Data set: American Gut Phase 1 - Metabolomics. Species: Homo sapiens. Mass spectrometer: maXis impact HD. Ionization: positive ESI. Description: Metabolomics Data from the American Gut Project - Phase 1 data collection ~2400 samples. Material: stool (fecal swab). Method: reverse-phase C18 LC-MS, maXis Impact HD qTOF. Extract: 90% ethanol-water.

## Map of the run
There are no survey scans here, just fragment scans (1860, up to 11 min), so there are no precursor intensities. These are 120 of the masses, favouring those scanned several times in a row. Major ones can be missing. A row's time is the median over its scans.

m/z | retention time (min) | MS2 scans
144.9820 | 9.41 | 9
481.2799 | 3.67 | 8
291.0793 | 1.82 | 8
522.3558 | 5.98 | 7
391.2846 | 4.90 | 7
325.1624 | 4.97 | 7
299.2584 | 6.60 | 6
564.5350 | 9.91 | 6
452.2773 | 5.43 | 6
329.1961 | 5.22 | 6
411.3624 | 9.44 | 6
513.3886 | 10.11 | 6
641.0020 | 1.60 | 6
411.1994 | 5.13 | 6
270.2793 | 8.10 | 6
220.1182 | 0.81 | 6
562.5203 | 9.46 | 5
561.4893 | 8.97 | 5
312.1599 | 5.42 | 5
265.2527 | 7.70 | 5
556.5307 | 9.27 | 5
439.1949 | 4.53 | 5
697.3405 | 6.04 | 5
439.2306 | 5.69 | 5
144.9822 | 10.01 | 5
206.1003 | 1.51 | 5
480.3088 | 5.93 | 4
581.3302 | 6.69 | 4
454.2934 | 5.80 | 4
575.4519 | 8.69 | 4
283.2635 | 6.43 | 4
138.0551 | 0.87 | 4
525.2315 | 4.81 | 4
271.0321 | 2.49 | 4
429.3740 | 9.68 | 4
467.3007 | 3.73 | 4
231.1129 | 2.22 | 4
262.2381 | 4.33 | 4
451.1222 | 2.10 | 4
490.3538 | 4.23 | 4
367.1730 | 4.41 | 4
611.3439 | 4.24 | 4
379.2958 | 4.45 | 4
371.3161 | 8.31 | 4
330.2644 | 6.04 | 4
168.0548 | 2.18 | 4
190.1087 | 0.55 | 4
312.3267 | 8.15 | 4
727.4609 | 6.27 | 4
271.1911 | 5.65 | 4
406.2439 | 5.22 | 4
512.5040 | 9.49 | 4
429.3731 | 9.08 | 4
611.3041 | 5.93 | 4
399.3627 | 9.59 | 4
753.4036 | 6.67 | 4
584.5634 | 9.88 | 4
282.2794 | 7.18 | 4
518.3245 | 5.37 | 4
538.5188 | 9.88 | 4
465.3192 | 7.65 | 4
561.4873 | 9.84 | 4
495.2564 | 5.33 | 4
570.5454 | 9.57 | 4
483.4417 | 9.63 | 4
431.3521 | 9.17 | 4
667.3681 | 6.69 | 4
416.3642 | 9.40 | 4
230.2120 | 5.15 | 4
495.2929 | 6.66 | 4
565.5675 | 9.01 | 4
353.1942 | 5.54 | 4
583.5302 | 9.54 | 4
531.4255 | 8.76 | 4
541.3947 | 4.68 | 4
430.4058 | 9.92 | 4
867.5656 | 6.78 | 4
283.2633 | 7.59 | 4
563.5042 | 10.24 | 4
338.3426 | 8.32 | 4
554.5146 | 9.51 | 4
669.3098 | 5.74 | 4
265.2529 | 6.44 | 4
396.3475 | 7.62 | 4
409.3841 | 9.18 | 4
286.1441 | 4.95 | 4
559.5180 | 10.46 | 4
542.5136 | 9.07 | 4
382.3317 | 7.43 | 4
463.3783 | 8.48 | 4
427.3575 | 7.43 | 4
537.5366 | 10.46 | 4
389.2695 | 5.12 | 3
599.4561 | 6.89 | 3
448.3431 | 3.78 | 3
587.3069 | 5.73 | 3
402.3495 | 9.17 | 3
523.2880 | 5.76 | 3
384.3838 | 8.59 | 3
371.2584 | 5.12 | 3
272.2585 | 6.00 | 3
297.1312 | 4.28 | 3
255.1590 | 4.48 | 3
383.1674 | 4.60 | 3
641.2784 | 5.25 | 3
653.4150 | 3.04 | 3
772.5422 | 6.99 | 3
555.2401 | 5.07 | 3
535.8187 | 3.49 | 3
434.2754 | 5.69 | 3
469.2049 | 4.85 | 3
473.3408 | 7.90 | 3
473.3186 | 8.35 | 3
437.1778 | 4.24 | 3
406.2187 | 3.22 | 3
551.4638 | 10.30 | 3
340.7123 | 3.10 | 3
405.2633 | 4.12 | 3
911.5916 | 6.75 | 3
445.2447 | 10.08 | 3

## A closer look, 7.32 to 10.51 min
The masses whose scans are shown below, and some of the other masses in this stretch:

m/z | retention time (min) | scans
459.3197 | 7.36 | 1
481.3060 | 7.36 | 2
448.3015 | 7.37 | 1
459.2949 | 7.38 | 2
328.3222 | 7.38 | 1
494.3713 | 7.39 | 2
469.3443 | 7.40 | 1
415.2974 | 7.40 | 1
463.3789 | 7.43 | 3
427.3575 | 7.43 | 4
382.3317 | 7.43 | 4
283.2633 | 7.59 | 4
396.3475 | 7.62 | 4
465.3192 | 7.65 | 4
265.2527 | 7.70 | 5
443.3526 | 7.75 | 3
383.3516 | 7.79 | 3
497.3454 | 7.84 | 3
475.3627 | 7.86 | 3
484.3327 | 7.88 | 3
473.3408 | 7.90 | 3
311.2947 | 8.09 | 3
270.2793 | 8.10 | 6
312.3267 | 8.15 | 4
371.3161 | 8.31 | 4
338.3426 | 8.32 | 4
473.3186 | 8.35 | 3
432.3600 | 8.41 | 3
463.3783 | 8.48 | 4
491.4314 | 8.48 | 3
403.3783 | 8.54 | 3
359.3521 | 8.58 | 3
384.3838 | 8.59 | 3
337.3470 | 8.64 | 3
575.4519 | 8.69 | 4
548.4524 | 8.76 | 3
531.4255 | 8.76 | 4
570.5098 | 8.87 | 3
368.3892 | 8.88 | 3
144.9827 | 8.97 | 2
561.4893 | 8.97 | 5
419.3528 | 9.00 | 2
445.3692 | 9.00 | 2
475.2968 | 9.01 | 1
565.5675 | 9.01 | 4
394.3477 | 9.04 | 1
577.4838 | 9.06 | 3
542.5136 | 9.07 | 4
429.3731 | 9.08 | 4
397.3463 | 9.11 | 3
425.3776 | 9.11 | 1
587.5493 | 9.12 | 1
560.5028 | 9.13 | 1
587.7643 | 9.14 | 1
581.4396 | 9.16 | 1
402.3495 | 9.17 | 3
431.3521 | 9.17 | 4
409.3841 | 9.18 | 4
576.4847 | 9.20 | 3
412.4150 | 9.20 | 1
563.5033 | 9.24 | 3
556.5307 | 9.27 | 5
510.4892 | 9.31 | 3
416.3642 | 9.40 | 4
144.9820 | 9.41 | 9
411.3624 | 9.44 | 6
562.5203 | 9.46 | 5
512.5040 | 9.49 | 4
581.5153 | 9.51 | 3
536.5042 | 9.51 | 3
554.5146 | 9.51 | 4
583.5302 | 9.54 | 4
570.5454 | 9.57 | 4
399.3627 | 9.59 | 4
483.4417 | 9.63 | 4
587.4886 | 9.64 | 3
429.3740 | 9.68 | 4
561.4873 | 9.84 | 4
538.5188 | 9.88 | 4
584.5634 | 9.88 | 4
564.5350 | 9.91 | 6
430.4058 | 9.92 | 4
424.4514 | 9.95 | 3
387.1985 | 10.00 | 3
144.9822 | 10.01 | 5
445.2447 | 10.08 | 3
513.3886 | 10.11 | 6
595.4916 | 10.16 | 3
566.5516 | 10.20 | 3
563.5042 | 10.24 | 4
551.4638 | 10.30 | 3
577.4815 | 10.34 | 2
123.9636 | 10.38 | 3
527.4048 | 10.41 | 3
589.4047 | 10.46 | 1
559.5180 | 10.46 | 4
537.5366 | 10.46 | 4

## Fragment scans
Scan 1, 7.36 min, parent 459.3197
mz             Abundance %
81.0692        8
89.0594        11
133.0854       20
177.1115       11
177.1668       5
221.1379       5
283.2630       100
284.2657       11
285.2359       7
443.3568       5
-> Fragments with one fitting formula: 89.0594 C4H9O2+. Formula candidates: C23H49NaO5P+ 0.34.

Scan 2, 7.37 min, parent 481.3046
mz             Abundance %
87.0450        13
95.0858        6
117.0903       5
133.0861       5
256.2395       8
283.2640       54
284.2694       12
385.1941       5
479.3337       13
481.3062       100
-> Fragments with one fitting formula: 133.0861 C6H13O3+, 95.0858 C7H11+.

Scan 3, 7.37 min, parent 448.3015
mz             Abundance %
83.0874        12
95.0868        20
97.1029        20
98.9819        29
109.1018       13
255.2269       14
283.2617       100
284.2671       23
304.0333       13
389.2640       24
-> Unknown.

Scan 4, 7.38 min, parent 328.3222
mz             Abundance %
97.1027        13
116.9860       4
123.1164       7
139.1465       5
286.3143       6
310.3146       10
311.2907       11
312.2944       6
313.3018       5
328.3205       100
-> The ion is C20H42NO2+. A better scan would help confirm this.

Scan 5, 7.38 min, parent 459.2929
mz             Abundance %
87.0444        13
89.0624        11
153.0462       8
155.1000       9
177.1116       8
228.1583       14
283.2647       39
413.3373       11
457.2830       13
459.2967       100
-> Fragments with one fitting formula: 87.0444 C4H7O2+.

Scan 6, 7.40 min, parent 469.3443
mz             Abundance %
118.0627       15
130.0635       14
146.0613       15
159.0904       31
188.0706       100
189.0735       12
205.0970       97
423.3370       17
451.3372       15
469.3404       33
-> A weak lead: FA 18:1 amide of tryptophan, C29H44N2O3, [M+H]+. A better scan would help confirm this. (p = 0.68).
Peak assignments: 469.3404: precursor; 423.3370: C28H43N2O+ (loss of CH2O2); 205.0970: C11H13N2O2+; 188.0706: C11H10NO2+

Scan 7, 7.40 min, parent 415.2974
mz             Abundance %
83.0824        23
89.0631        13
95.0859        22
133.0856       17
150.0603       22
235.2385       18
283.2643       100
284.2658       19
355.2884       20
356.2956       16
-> Fragments with one fitting formula: 133.0856 C6H13O3+, 95.0859 C7H11+.

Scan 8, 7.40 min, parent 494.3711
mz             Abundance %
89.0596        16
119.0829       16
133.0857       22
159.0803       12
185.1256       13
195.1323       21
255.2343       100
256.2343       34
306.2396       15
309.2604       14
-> Fragments with one fitting formula: 133.0857 C6H13O3+, 89.0596 C4H9O2+.

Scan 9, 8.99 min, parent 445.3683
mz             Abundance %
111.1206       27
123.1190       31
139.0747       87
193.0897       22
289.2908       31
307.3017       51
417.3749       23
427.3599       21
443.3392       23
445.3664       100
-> Ion formula probably C29H49O3+.

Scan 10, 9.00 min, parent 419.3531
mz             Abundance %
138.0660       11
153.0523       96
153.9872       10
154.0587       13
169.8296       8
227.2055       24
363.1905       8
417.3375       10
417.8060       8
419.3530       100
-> The ion is C27H47O3+. A better scan would help confirm this. Much of the strong signal is not assigned to this ion.

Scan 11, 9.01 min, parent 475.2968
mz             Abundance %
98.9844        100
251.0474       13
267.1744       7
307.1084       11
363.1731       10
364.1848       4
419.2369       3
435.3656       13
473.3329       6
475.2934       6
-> Ion formula probably C28H44O4P+. A better scan would help confirm this. (p = 0.76).
Peak assignments: 475.2934: precursor; 363.1731: C20H28O4P+; 307.1084: C16H20O4P+; 267.1744: C19H23O+; 251.0474: C12H12O4P+; 98.9844: H4O4P+

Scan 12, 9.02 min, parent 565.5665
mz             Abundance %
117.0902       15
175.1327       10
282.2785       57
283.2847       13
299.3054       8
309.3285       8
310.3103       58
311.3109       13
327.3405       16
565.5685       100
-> Likely N-[2-(hexadecanoylamino)ethyl]octadecanamide, CCCCCCCCCCCCCCCCCC(=O)NCCNC(=O)CCCCCCCCCCCCCCC or a close isomer (C36H72N2O2, [M+H]+). (p = 0.77).
Peak assignments: 565.5685: precursor; 310.3103: C20H40NO+; 299.3054: C18H39N2O+; 282.2785: C18H36NO+; 117.0902: C6H13O2+

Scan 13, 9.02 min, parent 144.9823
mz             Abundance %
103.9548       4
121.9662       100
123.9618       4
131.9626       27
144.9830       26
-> Reads as inorganic or metal-containing ion. (p = 0.80)

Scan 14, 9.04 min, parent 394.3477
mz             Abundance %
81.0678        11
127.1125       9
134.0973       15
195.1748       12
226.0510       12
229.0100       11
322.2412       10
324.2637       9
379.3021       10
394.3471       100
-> Ion formula probably C28H44N+. A better scan would help confirm this.

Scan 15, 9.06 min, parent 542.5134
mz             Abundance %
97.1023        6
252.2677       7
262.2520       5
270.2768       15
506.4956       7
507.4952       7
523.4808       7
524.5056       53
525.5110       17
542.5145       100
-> The ion is C33H68NO4+. A better scan would help confirm this.

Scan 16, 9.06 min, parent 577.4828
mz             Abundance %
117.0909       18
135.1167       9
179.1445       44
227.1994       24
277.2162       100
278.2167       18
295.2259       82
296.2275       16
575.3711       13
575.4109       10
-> Ion formula probably C36H65O5+. A better scan would help confirm this. (p = 0.85).
Peak assignments: 295.2259: C18H31O3+; 277.2162: C18H29O2+; 135.1167: C10H15+; 117.0909: C6H13O2+

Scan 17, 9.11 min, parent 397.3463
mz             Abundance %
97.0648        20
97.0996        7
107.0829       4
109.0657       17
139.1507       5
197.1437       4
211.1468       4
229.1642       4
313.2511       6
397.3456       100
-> Ion formula probably C28H45O+.

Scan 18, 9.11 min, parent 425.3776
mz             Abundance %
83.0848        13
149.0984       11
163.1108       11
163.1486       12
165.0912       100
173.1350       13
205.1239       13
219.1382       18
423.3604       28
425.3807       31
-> Ion formula probably C30H49O+. Much of the strong signal is not assigned to this ion.

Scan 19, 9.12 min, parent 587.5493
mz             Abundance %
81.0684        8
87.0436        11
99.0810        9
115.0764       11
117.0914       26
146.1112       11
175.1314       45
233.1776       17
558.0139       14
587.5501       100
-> Ion formula probably C36H72N2NaO2+. Another ion of the same compound would help confirm this.

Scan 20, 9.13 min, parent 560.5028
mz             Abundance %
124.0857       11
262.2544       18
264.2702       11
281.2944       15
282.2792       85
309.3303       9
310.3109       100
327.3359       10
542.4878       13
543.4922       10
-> A weak lead: Cer 36:4;O2, C36H65NO3, [M+H]+. (p = 0.52).
Peak assignments: 310.3109: C20H40NO+; 282.2792: C18H36NO+

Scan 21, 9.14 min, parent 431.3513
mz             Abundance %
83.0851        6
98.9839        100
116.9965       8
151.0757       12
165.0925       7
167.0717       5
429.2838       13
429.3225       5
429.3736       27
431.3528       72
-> Ion formula probably C28H47O3+. A better scan would help confirm this. Much of the strong signal is not assigned to this ion.

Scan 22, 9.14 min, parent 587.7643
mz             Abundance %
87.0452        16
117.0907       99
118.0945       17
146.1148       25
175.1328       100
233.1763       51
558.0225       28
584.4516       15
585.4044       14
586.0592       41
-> Fragments with one fitting formula: 117.0907 C6H13O2+.

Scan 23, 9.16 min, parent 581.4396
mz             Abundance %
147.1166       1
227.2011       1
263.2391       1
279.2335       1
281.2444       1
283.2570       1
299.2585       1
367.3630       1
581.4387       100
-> Ion formula probably C32H62NaO7+. Another ion of the same compound would help confirm this. (p = 0.80).
Peak assignments: 581.4387: precursor; 299.2585: C18H35O3+; 281.2444: C16H34NaO2+; 227.2011: C14H27O2+; 147.1166: C11H15+

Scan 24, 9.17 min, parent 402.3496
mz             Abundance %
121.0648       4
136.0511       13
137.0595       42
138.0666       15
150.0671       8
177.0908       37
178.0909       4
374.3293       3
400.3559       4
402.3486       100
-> Fragments with one fitting formula: 138.0666 C6H8N3O+, 121.0648 C8H9O+.

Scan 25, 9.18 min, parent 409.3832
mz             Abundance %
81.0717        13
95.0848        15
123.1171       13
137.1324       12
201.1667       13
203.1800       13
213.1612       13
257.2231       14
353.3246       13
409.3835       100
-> The ion is C30H49+.

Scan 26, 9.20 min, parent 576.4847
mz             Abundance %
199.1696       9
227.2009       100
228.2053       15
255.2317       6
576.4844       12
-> [M+NH4]+ of C32H62O7; a weak lead is CCCCCCCCCCCC(=O)OCCOCCOCCOCCOC(=O)CCCCCCCCCCC or something close to it. (p = 0.66). Likely class: Glycerolipids.
Peak assignments: 576.4844: precursor; 255.2317: C16H31O2+; 227.2009: C14H27O2+; 199.1696: C12H23O2+

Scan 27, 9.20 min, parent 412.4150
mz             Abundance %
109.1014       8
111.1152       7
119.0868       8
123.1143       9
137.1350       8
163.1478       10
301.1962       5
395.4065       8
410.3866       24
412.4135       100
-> Ion formula probably C26H54NO2+. A better scan would help confirm this.

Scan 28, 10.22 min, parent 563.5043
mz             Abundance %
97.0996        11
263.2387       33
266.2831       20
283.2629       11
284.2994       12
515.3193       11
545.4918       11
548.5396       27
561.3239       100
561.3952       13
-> Ion formula probably C36H67O4+. Much of the strong signal is not assigned to this ion.

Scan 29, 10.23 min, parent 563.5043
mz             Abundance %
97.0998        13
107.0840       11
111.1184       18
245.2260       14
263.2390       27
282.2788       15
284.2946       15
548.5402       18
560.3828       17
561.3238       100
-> Ion formula probably C36H67O4+. Much of the strong signal is not assigned to this ion.

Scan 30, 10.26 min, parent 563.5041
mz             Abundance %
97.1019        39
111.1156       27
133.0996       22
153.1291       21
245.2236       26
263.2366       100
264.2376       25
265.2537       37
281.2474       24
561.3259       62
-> The ion is C36H67O4+. A better scan would help confirm this.

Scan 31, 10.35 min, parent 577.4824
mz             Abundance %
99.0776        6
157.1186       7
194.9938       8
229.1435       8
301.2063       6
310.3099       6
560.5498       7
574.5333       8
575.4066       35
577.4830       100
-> Ion formula probably C36H65O5+. Another ion of the same compound would help confirm this.

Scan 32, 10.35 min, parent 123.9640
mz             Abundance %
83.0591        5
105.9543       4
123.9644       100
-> Reads as inorganic or metal-containing ion. A better scan would help confirm this. (p = 0.72)

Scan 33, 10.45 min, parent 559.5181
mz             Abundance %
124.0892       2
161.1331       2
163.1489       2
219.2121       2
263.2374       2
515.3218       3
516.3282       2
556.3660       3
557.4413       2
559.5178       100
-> The ion is C34H68N2NaO2+. Another ion of the same compound would help confirm this.

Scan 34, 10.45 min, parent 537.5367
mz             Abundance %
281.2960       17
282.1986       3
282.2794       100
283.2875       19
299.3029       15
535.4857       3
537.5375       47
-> [M+H]+ of C34H68N2O2; a weak lead is N-[2-(hexadecanoylamino)ethyl]hexadecanamide, CCCCCCCCCCCCCCCC(=O)NCCNC(=O)CCCCCCCCCCCCCCC or something close to it. (p = 0.66). Likely class: Fatty Acyls.
Peak assignments: 537.5375: precursor; 282.2794: C18H36NO+; 281.2960: C18H37N2+

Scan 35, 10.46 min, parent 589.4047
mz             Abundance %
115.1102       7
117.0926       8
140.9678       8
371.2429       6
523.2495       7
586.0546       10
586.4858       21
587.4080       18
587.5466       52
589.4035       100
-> Unassigned.

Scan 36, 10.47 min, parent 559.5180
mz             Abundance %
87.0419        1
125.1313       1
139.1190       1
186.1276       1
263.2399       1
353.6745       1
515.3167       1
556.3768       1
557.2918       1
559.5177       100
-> Elutes with scan 34, and the two masses fit one molecule, C34H68N2O2, as [M+H]+ there and [M+Na]+ here. So this ion is probably C34H68N2NaO2+.

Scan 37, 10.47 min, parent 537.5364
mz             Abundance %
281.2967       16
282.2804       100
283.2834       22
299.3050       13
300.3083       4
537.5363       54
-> The ion is C34H69N2O2+. A better scan would help confirm this.

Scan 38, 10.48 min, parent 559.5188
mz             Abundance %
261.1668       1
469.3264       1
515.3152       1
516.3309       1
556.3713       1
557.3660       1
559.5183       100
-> Elutes with scan 34, and together they fit one molecule, C34H68N2O2, as [M+H]+ there and [M+Na]+ here. The ion is then C34H68N2NaO2+.

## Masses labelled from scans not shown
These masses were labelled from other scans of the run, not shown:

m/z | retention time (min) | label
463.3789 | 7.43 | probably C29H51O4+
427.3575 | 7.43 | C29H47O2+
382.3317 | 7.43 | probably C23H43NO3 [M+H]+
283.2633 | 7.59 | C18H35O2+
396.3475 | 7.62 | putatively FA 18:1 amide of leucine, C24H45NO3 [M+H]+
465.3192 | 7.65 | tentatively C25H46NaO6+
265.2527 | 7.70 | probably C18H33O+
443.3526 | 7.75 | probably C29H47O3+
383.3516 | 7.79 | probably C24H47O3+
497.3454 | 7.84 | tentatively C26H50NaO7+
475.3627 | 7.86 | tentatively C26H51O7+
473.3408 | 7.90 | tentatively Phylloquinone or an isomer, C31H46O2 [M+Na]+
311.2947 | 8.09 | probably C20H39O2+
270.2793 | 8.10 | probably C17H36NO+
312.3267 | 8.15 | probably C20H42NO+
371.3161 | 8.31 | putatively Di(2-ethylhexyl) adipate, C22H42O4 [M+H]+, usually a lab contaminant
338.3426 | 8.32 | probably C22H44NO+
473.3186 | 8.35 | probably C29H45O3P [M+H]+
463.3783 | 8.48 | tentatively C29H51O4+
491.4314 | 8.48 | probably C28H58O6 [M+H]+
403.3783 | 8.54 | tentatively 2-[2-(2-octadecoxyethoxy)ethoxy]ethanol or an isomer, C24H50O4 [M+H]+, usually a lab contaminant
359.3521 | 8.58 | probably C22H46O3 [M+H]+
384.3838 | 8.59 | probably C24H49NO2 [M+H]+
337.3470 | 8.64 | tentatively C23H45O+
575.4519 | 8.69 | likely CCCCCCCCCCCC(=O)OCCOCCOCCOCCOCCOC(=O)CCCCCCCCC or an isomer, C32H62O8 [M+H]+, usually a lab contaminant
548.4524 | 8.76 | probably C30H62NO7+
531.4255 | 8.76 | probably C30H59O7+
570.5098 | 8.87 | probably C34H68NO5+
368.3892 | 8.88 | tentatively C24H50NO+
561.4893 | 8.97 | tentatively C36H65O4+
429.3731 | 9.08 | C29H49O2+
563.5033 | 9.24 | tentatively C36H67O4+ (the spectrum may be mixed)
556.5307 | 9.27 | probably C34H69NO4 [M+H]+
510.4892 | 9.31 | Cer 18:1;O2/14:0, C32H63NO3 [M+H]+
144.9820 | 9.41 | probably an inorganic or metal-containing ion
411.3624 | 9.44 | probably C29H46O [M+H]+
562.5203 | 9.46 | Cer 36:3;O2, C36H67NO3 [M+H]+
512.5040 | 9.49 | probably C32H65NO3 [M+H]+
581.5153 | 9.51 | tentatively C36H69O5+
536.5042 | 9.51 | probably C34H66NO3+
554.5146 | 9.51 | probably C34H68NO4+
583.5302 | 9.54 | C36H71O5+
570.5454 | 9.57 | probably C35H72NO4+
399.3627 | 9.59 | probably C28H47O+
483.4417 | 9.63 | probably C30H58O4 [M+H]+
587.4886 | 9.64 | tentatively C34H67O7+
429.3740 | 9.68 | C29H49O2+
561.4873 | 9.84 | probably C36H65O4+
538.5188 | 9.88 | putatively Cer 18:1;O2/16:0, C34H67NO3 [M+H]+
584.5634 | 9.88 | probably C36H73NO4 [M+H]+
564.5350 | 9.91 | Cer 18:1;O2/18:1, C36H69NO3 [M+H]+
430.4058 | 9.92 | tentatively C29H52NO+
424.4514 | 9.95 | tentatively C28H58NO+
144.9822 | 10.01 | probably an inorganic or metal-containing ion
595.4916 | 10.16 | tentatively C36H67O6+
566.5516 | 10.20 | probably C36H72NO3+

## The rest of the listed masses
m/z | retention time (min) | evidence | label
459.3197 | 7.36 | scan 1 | not assigned
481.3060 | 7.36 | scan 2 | not assigned
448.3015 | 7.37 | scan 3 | not assigned
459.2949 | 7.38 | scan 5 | not assigned
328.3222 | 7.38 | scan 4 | probably C20H42NO2+
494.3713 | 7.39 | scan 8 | not assigned
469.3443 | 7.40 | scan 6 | tentatively FA 18:1 amide of tryptophan, C29H44N2O3 [M+H]+
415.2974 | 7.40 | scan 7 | not assigned
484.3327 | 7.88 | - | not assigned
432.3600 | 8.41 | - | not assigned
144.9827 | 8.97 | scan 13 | probably an inorganic or metal-containing ion
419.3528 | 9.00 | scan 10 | probably C27H47O3+ (the spectrum may be mixed)
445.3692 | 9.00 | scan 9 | tentatively C29H49O3+
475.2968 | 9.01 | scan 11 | tentatively C28H44O4P+
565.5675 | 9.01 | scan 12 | likely N-[2-(hexadecanoylamino)ethyl]octadecanamide or an isomer, C36H72N2O2 [M+H]+, usually a lab contaminant
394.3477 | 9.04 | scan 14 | tentatively C28H44N+
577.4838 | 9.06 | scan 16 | tentatively C36H65O5+
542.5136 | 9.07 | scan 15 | probably C33H68NO4+
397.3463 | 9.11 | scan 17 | tentatively C28H45O+
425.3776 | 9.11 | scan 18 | tentatively C30H49O+ (the spectrum may be mixed)
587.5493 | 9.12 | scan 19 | tentatively C36H72N2NaO2+
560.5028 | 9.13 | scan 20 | tentatively Cer 36:4;O2, C36H65NO3 [M+H]+
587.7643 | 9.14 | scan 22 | not assigned
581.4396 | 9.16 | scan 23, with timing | probably [M+Na]+ of the molecule that gives 576.4847 (C32H62O7), usually a lab contaminant
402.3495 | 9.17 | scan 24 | not assigned
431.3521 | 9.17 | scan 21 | tentatively C28H47O3+ (the spectrum may be mixed)
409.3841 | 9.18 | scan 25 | probably C30H49+
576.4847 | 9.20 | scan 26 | tentatively CCCCCCCCCCCC(=O)OCCOCCOCCOCCOC(=O)CCCCCCCCCCC or an isomer, C32H62O7 [M+NH4]+, usually a lab contaminant
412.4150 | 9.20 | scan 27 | tentatively C26H54NO2+
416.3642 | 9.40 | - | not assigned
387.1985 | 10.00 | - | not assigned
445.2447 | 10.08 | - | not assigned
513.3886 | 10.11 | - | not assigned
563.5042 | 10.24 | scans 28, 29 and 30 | tentatively C36H67O4+ (the spectrum may be mixed)
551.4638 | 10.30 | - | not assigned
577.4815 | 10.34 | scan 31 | tentatively C36H65O5+
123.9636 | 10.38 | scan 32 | probably an inorganic or metal-containing ion
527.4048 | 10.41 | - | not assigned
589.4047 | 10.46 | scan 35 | not assigned
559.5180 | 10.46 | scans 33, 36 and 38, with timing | probably [M+Na]+ of the molecule that gives 537.5366 (tentatively N-[2-(hexadecanoylamino)ethyl]hexadecanamide or an isomer), usually a lab contaminant
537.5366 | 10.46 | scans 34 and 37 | tentatively N-[2-(hexadecanoylamino)ethyl]hexadecanamide or an isomer, C34H68N2O2 [M+H]+, usually a lab contaminant

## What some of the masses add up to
- At 9.20 min, 2 masses probably come from one molecule, tentatively CCCCCCCCCCCC(=O)OCCOCCOCCOCCOC(=O)CCCCCCCCCCC or an isomer (C32H62O7), usually a lab contaminant: 576.4847 [M+NH4]+ and 581.4396 [M+Na]+.
- At 10.46 min, 2 masses probably come from one molecule, tentatively N-[2-(hexadecanoylamino)ethyl]hexadecanamide or an isomer (C34H68N2O2), usually a lab contaminant: 537.5366 [M+H]+ and 559.5180 [M+Na]+.